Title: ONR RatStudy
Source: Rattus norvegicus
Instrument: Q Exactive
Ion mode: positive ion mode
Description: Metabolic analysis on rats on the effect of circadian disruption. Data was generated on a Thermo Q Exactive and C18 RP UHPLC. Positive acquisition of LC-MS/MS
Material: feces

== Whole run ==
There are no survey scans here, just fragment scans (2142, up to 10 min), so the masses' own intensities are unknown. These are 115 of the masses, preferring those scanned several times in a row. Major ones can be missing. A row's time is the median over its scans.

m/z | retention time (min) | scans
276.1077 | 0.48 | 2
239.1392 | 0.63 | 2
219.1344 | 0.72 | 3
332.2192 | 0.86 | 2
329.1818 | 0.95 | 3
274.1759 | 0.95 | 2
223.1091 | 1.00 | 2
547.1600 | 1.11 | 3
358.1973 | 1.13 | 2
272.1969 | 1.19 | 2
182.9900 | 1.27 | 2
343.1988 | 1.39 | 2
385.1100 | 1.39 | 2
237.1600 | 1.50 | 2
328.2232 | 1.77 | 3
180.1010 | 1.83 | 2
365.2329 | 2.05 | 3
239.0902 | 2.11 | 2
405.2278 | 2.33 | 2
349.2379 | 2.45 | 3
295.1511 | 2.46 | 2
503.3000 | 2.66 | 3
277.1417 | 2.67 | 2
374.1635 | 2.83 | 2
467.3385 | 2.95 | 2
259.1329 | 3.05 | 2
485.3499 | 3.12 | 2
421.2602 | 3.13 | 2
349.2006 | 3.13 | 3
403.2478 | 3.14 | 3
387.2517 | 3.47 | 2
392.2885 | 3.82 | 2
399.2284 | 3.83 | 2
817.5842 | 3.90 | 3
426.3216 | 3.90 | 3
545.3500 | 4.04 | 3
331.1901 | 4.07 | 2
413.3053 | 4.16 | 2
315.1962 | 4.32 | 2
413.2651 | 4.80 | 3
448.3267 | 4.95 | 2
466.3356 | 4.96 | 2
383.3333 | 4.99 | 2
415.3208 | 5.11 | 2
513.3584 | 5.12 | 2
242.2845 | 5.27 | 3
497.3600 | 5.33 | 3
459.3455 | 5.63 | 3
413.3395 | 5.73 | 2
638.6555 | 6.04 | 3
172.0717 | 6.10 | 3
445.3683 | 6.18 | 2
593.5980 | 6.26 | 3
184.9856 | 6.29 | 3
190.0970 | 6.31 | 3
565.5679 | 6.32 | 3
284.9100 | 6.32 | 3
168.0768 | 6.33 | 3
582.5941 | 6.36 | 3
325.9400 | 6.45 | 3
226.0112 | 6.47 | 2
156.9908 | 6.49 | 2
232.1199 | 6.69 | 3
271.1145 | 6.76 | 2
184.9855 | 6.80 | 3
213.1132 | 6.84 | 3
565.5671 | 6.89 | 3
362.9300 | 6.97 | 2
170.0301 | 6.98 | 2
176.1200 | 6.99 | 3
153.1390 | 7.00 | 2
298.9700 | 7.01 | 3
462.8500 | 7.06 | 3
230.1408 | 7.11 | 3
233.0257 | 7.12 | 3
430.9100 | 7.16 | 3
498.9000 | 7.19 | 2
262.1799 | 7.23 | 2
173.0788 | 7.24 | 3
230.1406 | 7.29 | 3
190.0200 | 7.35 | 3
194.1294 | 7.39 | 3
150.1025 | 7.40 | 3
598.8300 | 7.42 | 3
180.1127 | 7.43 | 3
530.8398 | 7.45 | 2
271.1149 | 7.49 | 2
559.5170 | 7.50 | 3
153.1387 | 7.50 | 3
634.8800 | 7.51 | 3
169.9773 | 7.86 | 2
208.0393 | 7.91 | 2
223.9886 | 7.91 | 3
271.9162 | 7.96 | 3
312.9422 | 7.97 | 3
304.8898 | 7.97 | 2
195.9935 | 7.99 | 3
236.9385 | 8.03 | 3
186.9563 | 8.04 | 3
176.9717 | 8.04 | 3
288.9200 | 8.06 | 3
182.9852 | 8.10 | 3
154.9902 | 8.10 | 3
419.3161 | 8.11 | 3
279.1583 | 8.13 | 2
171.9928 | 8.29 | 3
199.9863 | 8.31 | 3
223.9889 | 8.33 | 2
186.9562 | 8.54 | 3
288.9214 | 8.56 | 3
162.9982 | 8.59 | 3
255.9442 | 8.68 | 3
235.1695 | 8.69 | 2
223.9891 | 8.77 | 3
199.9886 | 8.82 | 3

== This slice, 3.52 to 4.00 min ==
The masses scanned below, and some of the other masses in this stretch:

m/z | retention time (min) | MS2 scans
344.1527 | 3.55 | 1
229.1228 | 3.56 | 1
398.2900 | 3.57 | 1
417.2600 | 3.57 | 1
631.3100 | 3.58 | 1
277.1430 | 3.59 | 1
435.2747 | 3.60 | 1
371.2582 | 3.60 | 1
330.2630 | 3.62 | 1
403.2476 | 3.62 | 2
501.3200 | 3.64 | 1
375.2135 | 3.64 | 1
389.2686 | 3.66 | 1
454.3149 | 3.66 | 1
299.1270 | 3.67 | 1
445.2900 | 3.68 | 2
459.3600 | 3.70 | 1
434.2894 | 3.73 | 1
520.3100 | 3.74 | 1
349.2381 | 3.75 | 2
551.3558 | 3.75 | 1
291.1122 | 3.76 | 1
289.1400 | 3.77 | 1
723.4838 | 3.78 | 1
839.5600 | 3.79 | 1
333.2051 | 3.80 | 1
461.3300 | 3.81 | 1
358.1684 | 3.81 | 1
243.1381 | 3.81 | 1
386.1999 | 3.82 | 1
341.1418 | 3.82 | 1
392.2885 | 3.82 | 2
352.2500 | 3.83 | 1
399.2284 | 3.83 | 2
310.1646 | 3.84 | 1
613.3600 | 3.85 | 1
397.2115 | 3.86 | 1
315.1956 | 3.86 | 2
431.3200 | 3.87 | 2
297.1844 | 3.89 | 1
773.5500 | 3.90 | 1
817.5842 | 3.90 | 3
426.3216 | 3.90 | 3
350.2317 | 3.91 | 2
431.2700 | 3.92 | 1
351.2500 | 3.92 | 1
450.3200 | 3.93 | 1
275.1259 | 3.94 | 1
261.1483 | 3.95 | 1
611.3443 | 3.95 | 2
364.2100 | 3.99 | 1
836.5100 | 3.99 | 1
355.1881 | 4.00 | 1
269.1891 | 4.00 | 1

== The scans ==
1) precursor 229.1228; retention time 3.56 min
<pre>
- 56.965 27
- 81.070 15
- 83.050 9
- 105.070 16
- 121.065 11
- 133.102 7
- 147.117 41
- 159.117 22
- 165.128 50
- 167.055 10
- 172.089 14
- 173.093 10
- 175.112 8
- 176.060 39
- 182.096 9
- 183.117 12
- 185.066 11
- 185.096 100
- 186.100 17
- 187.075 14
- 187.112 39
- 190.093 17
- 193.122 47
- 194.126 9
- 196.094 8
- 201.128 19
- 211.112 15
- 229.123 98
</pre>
Composition C15H17O2+; not identified further.
Assigned peaks: 81.070 C6H9+ | 83.050 C5H7O+ | 105.070 C8H9+ | 121.065 C8H9O+ | 133.102 C10H13+ | 147.117 C11H15+ | 159.117 C12H15+ | 172.089 C12H12O+• | 175.112 C12H15O+ | 183.117 C14H15+ | 185.096 C13H13O+ | 187.075 C12H11O2+ | 187.112 C13H15O+ | 201.128 C14H17O+ | 211.112 C15H15O+ | 229.123 C15H17O2+ precursor

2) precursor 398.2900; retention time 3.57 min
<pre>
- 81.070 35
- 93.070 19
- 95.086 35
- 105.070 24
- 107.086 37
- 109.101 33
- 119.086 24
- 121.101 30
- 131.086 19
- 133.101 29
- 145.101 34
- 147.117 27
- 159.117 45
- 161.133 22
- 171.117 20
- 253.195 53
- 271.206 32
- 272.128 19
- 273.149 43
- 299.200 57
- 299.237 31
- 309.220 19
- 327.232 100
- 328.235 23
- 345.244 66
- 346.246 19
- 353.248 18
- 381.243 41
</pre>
C22H40NO5+; most likely C22H36O5 as [M+NH4]+. No structure assigned.
Ranked candidates for C22H36O5 [M+NH4]+: 0.11 Dinorhyocholic acid, CC(C(=O)O)C1CCC2C3C(O)C(O)C4CC(O)CCC4(C)C3CCC12C | 0.07 Dinoravicholic acid, CC(C(=O)O)C1C(O)CC2C3C(O)CC4CC(O)CCC4(C)C3CCC21C | 0.04 CC(C(=O)O)C1CCC2C3CCC4CC(O)(O)CCC4(C)C3CC(O)C12C | 0.78 something else
Assigned peaks: 81.070 C6H9+ | 93.070 C7H9+ | 95.086 C7H11+ | 105.070 C8H9+ | 107.086 C8H11+ | 109.101 C8H13+ | 119.086 C9H11+ | 121.101 C9H13+ | 131.086 C10H11+ | 133.101 C10H13+ | 145.101 C11H13+ | 147.117 C11H15+ | 159.117 C12H15+ | 161.133 C12H17+ | 171.117 C13H15+ | 253.195 C19H25+ | 271.206 C19H27O+ | 299.200 C20H27O2+ | 299.237 C21H31O+ | 309.220 C22H29O+ | 327.232 C22H31O2+ | 345.244 C22H33O3+

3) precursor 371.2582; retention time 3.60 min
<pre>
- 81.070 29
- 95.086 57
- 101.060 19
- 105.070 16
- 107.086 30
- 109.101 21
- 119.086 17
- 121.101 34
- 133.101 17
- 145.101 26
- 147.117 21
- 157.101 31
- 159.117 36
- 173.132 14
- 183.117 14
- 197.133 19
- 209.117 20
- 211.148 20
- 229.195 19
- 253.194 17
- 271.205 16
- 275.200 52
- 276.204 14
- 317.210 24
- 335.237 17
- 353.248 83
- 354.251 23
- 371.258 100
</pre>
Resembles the [M+H-2H2O]+ spectrum of 3a,4b,7a-trihydroxy-5b-cholanoic acid (CC(CCC(=O)O)C1CCC2C3C(O)CC4C(O)C(O)CCC4(C)C3CCC12C, m/z 373.2737); the precursor differs by -H2. 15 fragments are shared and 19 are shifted. Ion formula C24H35O3+. Treat the relationship as a lead only.
Assigned peaks: 95.086 C7H11+ | 105.070 C8H9+ | 107.086 C8H11+ | 109.101 C8H13+ | 119.086 C9H11+ | 121.101 C9H13+ | 133.101 C10H13+ | 145.101 C11H13+ | 147.117 C11H15+ | 157.101 C12H13+ | 159.117 C12H15+ | 173.132 C13H17+ | 183.117 C14H15+ | 197.133 C15H17+ | 211.148 C16H19+ | 253.194 C19H25+ | 335.237 C24H31O+ | 353.248 C24H33O2+ | 371.258 C24H35O3+ precursor

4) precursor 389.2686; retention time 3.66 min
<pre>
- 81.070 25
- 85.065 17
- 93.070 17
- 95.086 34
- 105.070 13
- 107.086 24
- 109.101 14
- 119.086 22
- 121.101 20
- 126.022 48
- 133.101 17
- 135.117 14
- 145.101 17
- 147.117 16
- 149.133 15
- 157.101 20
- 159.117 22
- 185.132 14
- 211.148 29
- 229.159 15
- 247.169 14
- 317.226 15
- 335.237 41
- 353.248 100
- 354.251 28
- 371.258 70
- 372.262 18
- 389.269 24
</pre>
C24H37O4+; most likely C24H40O6 as [M+H-2H2O]+. No structure assigned.
Ranked candidates: 0.11 3beta,7alpha,12alpha-Trihydroxychol-5-en-24-oic Acid, CC(CCC(=O)O)C1CCC2C3C(O)C=C4CC(O)CCC4(C)C3CC(O)C12C as [M+H-H2O]+ | 0.05 CC(CCC(=O)O)C1CCC2C3C(O)C(O)C4CC(O)CCC4(C)C3CC(O)C12C as [M+H-2H2O]+ | 0.04 CC(CCC(=O)O)C1CCC2C3C(=O)C(O)C4CC(O)CCC4(C)C3CCC12C as [M+H-H2O]+ | 0.80 something else
Assigned peaks: 81.070 C6H9+ | 85.065 C5H9O+ | 93.070 C7H9+ | 95.086 C7H11+ | 105.070 C8H9+ | 107.086 C8H11+ | 109.101 C8H13+ | 119.086 C9H11+ | 121.101 C9H13+ | 133.101 C10H13+ | 135.117 C10H15+ | 145.101 C11H13+ | 147.117 C11H15+ | 149.133 C11H17+ | 157.101 C12H13+ | 159.117 C12H15+ | 185.132 C14H17+ | 211.148 C16H19+ | 229.159 C16H21O+ | 247.169 C16H23O2+ | 317.226 C24H29+ | 335.237 C24H31O+ | 353.248 C24H33O2+ | 371.258 C24H35O3+ | 389.269 C24H37O4+ precursor

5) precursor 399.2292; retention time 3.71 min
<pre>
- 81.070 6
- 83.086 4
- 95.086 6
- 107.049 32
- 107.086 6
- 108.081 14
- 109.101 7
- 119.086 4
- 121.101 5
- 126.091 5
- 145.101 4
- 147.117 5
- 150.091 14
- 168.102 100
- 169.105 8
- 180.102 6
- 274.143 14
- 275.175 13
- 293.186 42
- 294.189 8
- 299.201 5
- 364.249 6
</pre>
C23H31N2O4+; most likely C23H30N2O4 as [M+H]+. No structure assigned.
Assigned peaks: 81.070 C6H9+ | 83.086 C6H11+ | 95.086 C7H11+ | 107.049 C7H7O+ | 107.086 C8H11+ | 108.081 C7H10N+ | 109.101 C8H13+ | 119.086 C9H11+ | 121.101 C9H13+ | 126.091 C7H12NO+ | 145.101 C11H13+ | 147.117 C11H15+ | 150.091 C9H12NO+ | 168.102 C9H14NO2+ | 180.102 C10H14NO2+ | 274.143 C16H20NO3+ | 275.175 C16H23N2O2+ | 293.186 C16H25N2O3+ | 299.201 C20H27O2+

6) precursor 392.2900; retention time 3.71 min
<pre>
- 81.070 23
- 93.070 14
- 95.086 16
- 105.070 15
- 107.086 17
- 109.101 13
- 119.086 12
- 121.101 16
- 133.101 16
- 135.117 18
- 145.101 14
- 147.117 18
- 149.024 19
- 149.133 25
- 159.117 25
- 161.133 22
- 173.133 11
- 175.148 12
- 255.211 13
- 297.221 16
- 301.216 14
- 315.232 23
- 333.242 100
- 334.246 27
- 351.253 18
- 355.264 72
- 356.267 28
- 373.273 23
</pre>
Tentative composition C24H39O4+. The selected precursor is its M+1 isotope peak.

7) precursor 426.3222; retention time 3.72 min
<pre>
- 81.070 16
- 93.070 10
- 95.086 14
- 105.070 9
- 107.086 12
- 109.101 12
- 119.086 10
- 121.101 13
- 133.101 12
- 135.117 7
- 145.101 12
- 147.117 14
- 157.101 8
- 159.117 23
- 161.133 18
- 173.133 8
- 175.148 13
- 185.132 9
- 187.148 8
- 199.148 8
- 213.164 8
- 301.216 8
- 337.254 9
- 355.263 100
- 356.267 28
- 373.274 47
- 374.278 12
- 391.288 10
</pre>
Formula C24H40O5, ion [M+NH4]+. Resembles cholic acid (CC(CCC(=O)O)C1CCC2C3C(O)CC4CC(O)CCC4(C)C3CC(O)C12C) but not peak for peak; possibly an isomer.
Assigned peaks: 81.070 C6H9+ | 93.070 C7H9+ | 95.086 C7H11+ | 105.070 C8H9+ | 107.086 C8H11+ | 109.101 C8H13+ | 119.086 C9H11+ | 121.101 C9H13+ | 133.101 C10H13+ | 145.101 C11H13+ | 147.117 C11H15+ | 157.101 C12H13+ | 159.117 C12H15+ | 161.133 C12H17+ | 173.133 C13H17+ | 185.132 C14H17+ | 187.148 C14H19+ | 199.148 C15H19+ | 213.164 C16H21+ | 337.254 C24H33O+ | 355.263 C24H35O2+ | 373.274 C24H37O3+

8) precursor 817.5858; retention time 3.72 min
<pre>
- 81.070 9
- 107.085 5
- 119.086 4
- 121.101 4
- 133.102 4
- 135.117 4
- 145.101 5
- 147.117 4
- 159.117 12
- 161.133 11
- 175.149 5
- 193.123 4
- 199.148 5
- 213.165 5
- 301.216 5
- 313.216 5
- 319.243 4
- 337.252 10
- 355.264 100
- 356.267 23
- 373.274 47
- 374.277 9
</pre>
Comes out with scan 7, and the two masses fit one molecule, C24H40O5, as [M+NH4]+ there and [2M+H]+ here. That would make the ion C48H81O10+.
Assigned peaks: 81.070 C6H9+ | 107.085 C8H11+ | 119.086 C9H11+ | 121.101 C9H13+ | 133.102 C10H13+ | 135.117 C10H15+ | 145.101 C11H13+ | 147.117 C11H15+ | 159.117 C12H15+ | 161.133 C12H17+ | 175.149 C13H19+ | 193.123 C12H17O2+ | 199.148 C15H19+ | 213.165 C16H21+ | 301.216 C20H29O2+ | 313.216 C21H29O2+ | 319.243 C24H31+ | 337.252 C24H33O+ | 355.264 C24H35O2+ | 373.274 C24H37O3+

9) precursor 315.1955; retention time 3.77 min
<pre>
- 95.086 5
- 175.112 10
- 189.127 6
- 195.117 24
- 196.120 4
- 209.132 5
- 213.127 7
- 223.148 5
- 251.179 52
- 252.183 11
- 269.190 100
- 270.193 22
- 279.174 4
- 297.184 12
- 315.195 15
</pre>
Composition C20H27O3+; not identified further.
Assigned peaks: 95.086 C7H11+ | 175.112 C12H15O+ | 189.127 C13H17O+ | 195.117 C15H15+ | 209.132 C16H17+ | 213.127 C15H17O+ | 223.148 C17H19+ | 251.179 C19H23+ | 269.190 C19H25O+ | 279.174 C20H23O+ | 297.184 C20H25O2+ | 315.195 C20H27O3+ precursor

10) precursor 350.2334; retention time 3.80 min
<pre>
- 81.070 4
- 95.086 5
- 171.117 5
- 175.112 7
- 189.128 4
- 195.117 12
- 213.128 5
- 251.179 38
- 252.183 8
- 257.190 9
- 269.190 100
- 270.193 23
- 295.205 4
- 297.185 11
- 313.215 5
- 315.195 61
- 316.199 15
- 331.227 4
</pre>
[M+NH4]+ of C20H28O4; a weak lead is CC(C)(O)c1ccc2c(c1)C(O)CC1C(C)(C(=O)O)CCCC21C or something close to it.
Ranked candidates for C20H28O4 [M+NH4]+: 0.28 CC(C)(O)c1ccc2c(c1)C(O)CC1C(C)(C(=O)O)CCCC21C | 0.12 CC(CO)c1ccc2c(c1)C(O)CC1C(C)(C(=O)O)CCCC21C | 0.05 1beta,7beta-Dihydroxydehydroabietic acid, CC(C)c1ccc2c(c1)C(O)CC1C(C)(C(=O)O)CCC(O)C21C | 0.03 CC(C)(O)c1ccc2c(c1)CCC1C(C)(C(=O)O)CCC(O)C21C | 0.03 CC(O)(CO)c1ccc2c(c1)CCC1C(C)(C(=O)O)CCCC21C | 0.49 something else
Assigned peaks: 81.070 C6H9+ | 95.086 C7H11+ | 171.117 C13H15+ | 175.112 C12H15O+ | 189.128 C13H17O+ | 251.179 C19H23+ | 257.190 C18H25O+ | 269.190 C19H25O+ | 297.185 C20H25O2+ | 315.195 C20H27O3+

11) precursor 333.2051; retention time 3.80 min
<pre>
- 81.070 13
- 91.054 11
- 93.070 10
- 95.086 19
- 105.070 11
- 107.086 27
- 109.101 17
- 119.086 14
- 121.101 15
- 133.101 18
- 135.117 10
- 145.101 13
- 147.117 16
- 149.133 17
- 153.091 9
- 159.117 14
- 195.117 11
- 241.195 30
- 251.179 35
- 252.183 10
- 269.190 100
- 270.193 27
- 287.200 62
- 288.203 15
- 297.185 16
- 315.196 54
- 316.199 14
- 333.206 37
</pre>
Composition C20H29O4+; not identified further.
Assigned peaks: 81.070 C6H9+ | 91.054 C7H7+ | 93.070 C7H9+ | 95.086 C7H11+ | 105.070 C8H9+ | 107.086 C8H11+ | 109.101 C8H13+ | 119.086 C9H11+ | 121.101 C9H13+ | 133.101 C10H13+ | 135.117 C10H15+ | 145.101 C11H13+ | 147.117 C11H15+ | 149.133 C11H17+ | 153.091 C9H13O2+ | 159.117 C12H15+ | 241.195 C18H25+ | 251.179 C19H23+ | 269.190 C19H25O+ | 287.200 C19H27O2+ | 297.185 C20H25O2+ | 315.196 C20H27O3+ | 333.206 C20H29O4+ precursor

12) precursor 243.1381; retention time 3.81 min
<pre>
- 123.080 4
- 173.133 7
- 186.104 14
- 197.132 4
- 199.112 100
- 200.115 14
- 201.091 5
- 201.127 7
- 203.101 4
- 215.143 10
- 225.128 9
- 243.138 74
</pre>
Composition C16H19O2+; not identified further.
Assigned peaks: 123.080 C8H11O+ | 173.133 C13H17+ | 186.104 C13H14O+• | 197.132 C15H17+ | 199.112 C14H15O+ | 201.091 C13H13O2+ | 201.127 C14H17O+ | 215.143 C15H19O+ | 225.128 C16H17O+ | 243.138 C16H19O2+ precursor

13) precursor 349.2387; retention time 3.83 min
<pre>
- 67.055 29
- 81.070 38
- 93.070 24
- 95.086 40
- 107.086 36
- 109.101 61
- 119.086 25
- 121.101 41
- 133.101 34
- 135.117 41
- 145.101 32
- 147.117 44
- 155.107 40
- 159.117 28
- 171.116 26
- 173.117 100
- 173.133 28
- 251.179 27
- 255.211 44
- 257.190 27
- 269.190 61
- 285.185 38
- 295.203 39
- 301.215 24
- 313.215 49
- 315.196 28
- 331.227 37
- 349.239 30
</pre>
C21H33O4+; most likely C21H32O4 as [M+H]+. No structure assigned.
Ranked candidates for C21H32O4 [M+H]+: 0.24 Alfadolone, CC12CC(=O)C3C(CCC4CC(O)CCC43C)C1CCC2C(=O)CO | 0.05 CC(=O)C1(O)CCC2C3CCC4CC(O)CCC4(C)C3C(=O)CC21C | 0.71 something else
Assigned peaks: 67.055 C5H7+ | 81.070 C6H9+ | 93.070 C7H9+ | 95.086 C7H11+ | 107.086 C8H11+ | 109.101 C8H13+ | 119.086 C9H11+ | 121.101 C9H13+ | 133.101 C10H13+ | 135.117 C10H15+ | 145.101 C11H13+ | 147.117 C11H15+ | 155.107 C9H15O2+ | 159.117 C12H15+ | 171.116 C13H15+ | 173.117 C9H17O3+ | 173.133 C13H17+ | 251.179 C19H23+ | 255.211 C19H27+ | 257.190 C18H25O+ | 269.190 C19H25O+ | 285.185 C19H25O2+ | 301.215 C20H29O2+ | 313.215 C21H29O2+ | 315.196 C20H27O3+ | 331.227 C21H31O3+ | 349.239 C21H33O4+ precursor

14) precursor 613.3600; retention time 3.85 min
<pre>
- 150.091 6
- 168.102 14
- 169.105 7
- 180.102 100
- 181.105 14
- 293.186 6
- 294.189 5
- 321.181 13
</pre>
Composition C33H49N4O7+; not identified further. Class: Tetrapyrroles and derivatives.
Assigned peaks: 150.091 C9H12NO+ | 168.102 C9H14NO2+ | 180.102 C10H14NO2+ | 293.186 C16H25N2O3+ | 321.181 C17H25N2O4+

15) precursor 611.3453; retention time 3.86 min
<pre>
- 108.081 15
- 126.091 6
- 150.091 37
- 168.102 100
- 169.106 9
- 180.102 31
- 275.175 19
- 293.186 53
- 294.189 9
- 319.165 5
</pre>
Tentative composition C33H47N4O7+.
Assigned peaks: 108.081 C7H10N+ | 126.091 C7H12NO+ | 150.091 C9H12NO+ | 168.102 C9H14NO2+ | 180.102 C10H14NO2+ | 275.175 C16H23N2O2+ | 293.186 C16H25N2O3+ | 319.165 C17H23N2O4+

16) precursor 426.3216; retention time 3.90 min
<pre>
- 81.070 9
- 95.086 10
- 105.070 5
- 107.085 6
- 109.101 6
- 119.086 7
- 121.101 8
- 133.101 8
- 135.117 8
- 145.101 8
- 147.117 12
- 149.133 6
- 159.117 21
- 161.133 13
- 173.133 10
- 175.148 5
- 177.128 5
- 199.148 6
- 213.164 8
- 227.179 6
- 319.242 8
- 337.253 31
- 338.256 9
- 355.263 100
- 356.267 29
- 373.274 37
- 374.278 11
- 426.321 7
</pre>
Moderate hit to cholic acid, CC(CCC(=O)O)C1CCC2C3C(O)CC4CC(O)CCC4(C)C3CC(O)C12C; C24H40O5 as [M+NH4]+. The formula is firmer than the structure.
Assigned peaks: 81.070 C6H9+ | 95.086 C7H11+ | 105.070 C8H9+ | 107.085 C8H11+ | 109.101 C8H13+ | 119.086 C9H11+ | 121.101 C9H13+ | 133.101 C10H13+ | 135.117 C10H15+ | 145.101 C11H13+ | 147.117 C11H15+ | 149.133 C11H17+ | 159.117 C12H15+ | 161.133 C12H17+ | 173.133 C13H17+ | 175.148 C13H19+ | 199.148 C15H19+ | 213.164 C16H21+ | 227.179 C17H23+ | 337.253 C24H33O+ | 355.263 C24H35O2+ | 373.274 C24H37O3+ | 426.321 C24H44NO5+ precursor

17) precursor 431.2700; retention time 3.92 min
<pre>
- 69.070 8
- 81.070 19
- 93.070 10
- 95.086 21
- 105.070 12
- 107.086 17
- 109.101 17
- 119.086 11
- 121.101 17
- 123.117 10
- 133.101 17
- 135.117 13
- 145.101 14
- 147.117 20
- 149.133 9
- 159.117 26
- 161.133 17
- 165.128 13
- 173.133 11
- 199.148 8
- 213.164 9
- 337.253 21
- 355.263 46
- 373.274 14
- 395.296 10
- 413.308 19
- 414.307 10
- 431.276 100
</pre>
Small ions: 173.133 C13H17+, 161.133 C12H17+, 159.117 C12H15+, 149.133 C11H17+, 147.117 C11H15+, 145.101 C11H13+, 135.117 C10H15+, 133.101 C10H13+, 123.117 C9H15+, 121.101 C9H13+, 119.086 C9H11+, 109.101 C8H13+, 107.086 C8H11+, 105.070 C8H9+, 95.086 C7H11+, 93.070 C7H9+, 81.070 C6H9+, 69.070 C5H9+. Formula candidates: C28H35N2O2+ 0.26. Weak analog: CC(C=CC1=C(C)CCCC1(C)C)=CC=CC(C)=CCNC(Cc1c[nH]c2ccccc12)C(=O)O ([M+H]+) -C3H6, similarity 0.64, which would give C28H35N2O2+.

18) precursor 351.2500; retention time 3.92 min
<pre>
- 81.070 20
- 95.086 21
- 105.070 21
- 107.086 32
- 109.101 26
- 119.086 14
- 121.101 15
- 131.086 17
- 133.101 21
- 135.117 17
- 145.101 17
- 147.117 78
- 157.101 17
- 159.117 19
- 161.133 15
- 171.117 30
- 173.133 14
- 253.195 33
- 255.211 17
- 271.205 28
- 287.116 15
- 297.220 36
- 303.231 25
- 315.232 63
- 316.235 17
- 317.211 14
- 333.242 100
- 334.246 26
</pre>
Small ions: 147.117 C11H15+, 145.101 C11H13+, 135.117 C10H15+, 133.101 C10H13+, 131.086 C10H11+, 121.101 C9H13+, 119.086 C9H11+, 109.101 C8H13+, 107.086 C8H11+, 105.070 C8H9+, 95.086 C7H11+, 81.070 C6H9+. Formula candidates: C19H36NaO4+ 0.20.

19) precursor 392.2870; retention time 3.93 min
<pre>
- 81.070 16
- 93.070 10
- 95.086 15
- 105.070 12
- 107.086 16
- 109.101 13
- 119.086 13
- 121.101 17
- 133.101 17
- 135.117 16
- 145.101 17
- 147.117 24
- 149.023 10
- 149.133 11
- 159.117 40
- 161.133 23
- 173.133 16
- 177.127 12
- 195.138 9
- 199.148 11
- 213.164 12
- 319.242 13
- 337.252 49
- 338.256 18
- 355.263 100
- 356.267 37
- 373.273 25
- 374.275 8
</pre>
Tentative composition C24H39O4+. The selected precursor is its M+1 isotope peak.

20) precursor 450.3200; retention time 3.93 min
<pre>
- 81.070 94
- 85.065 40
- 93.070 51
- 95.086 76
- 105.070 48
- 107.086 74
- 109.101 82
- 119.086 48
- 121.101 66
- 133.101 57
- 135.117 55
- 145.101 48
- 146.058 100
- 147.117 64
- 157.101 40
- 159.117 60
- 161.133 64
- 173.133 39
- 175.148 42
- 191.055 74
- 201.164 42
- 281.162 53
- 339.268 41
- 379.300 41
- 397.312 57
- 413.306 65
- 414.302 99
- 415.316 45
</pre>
Likely Glycoursodeoxycholic acid, CC(CCC(=O)NCC(=O)O)C1CCC2C3C(O)CC4CC(O)CCC4(C)C3CCC12C or a close isomer (C26H43NO5, [M+H]+). Class: Steroids and steroid derivatives.
Assigned peaks: 81.070 C6H9+ | 85.065 C5H9O+ | 93.070 C7H9+ | 95.086 C7H11+ | 105.070 C8H9+ | 107.086 C8H11+ | 109.101 C8H13+ | 119.086 C9H11+ | 121.101 C9H13+ | 133.101 C10H13+ | 135.117 C10H15+ | 145.101 C11H13+ | 147.117 C11H15+ | 157.101 C12H13+ | 159.117 C12H15+ | 161.133 C12H17+ | 173.133 C13H17+ | 175.148 C13H19+ | 201.164 C15H21+ | 281.162 C15H23NO4+• | 339.268 C24H35O+ | 414.302 C26H40NO3+

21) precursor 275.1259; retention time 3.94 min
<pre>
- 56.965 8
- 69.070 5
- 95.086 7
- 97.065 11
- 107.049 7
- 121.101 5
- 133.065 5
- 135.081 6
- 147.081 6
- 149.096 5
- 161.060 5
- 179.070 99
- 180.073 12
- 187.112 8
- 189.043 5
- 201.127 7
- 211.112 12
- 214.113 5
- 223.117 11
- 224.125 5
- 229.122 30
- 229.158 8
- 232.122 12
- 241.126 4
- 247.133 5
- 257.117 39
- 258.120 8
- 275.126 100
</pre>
Composition C14H20NaO4+; not identified further. This ion alone may not settle the call.

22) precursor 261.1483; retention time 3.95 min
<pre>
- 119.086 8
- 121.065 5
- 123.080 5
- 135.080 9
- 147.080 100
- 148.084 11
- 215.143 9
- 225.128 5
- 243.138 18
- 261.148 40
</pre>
Composition C16H21O3+; not identified further.
Assigned peaks: 119.086 C9H11+ | 121.065 C8H9O+ | 123.080 C8H11O+ | 135.080 C9H11O+ | 147.080 C10H11O+ | 215.143 C15H19O+ | 225.128 C16H17O+ | 243.138 C16H19O2+ | 261.148 C16H21O3+ precursor

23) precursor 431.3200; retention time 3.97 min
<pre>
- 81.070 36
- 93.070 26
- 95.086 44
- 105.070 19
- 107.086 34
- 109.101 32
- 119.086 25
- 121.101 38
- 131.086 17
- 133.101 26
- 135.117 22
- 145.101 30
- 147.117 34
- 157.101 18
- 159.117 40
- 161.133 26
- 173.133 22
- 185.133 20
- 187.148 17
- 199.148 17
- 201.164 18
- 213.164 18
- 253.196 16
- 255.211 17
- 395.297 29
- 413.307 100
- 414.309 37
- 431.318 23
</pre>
Small ions: 173.133 C13H17+, 161.133 C12H17+, 159.117 C12H15+, 157.101 C12H13+, 147.117 C11H15+, 145.101 C11H13+, 135.117 C10H15+, 133.101 C10H13+, 131.086 C10H11+, 121.101 C9H13+, 119.086 C9H11+, 109.101 C8H13+, 107.086 C8H11+, 105.070 C8H9+, 95.086 C7H11+, 93.070 C7H9+, 81.070 C6H9+. Formula candidates: C24H47O4S+ 0.27.

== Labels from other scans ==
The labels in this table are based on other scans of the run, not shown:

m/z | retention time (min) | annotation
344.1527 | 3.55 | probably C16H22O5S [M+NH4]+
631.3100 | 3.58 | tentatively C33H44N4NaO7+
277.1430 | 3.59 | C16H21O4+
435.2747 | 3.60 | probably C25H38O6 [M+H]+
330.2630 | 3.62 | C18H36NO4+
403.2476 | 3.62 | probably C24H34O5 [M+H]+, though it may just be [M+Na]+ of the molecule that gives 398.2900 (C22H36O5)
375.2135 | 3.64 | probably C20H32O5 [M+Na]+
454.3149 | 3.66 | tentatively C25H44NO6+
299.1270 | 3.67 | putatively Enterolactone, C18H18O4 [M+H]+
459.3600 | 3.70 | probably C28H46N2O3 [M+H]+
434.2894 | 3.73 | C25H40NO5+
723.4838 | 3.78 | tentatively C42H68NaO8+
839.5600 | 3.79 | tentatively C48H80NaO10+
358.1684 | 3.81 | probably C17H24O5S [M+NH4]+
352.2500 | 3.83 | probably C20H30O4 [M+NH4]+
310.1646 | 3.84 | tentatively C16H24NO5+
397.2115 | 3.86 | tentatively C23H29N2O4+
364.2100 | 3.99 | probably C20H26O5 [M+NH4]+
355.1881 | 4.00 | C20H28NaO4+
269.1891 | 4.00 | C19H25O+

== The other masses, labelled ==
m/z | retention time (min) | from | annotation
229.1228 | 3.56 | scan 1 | C15H17O2+
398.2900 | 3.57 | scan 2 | probably C22H36O5 [M+NH4]+
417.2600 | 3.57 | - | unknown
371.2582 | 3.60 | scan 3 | C24H35O3+
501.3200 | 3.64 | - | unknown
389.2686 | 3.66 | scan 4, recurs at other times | probably C24H40O6 [M+H-2H2O]+ (perhaps background, or a peak's tail)
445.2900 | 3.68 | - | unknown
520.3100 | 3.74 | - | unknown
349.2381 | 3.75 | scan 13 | probably C21H32O4 [M+H]+
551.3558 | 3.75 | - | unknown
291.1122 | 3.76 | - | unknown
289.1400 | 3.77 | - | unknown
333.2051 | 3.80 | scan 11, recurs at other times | C20H29O4+ (perhaps background, or a peak's tail)
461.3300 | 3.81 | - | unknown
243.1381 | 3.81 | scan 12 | C16H19O2+
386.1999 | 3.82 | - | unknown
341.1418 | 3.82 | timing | probably [M+H]+ of the molecule that gives 358.1684 (C17H24O5S)
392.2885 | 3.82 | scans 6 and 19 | perhaps an isotope peak of C24H39O4+
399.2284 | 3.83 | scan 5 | probably C23H30N2O4 [M+H]+
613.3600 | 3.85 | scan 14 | C33H49N4O7+
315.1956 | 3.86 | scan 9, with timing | probably [M+H-H2O]+ of the molecule that gives 350.2317 (C20H28O4)
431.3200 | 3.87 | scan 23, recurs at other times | unknown (perhaps background, or a peak's tail)
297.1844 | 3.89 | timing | probably [M+H-2H2O]+ of the molecule that gives 350.2317 (C20H28O4)
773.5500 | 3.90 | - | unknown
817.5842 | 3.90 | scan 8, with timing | probably [2M+H]+ of the molecule that gives 426.3216 (tentatively cholic acid or an isomer)
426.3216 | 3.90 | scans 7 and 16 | tentatively cholic acid or an isomer, C24H40O5 [M+NH4]+
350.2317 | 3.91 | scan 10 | tentatively CC(C)(O)c1ccc2c(c1)C(O)CC1C(C)(C(=O)O)CCCC21C or an isomer, C20H28O4 [M+NH4]+
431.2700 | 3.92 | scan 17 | unknown
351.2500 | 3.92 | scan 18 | unknown
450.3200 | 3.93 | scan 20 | likely Glycoursodeoxycholic acid or an isomer, C26H43NO5 [M+H]+
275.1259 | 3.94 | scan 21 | probably C14H20NaO4+
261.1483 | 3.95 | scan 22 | C16H21O3+
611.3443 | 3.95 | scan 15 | tentatively C33H47N4O7+
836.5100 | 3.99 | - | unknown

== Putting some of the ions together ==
- At 3.81 min, 2 masses probably come from one molecule, C17H24O5S: 358.1684 [M+NH4]+ and 341.1418 [M+H]+.
- At 3.90 min, 2 masses probably come from one molecule, tentatively cholic acid or an isomer (C24H40O5): 426.3216 [M+NH4]+ and 817.5842 [2M+H]+.
- At 3.91 min, 3 masses probably come from one molecule, tentatively CC(C)(O)c1ccc2c(c1)C(O)CC1C(C)(C(=O)O)CCCC21C or an isomer (C20H28O4): 350.2317 [M+NH4]+, 315.1956 [M+H-H2O]+ and 297.1844 [M+H-2H2O]+.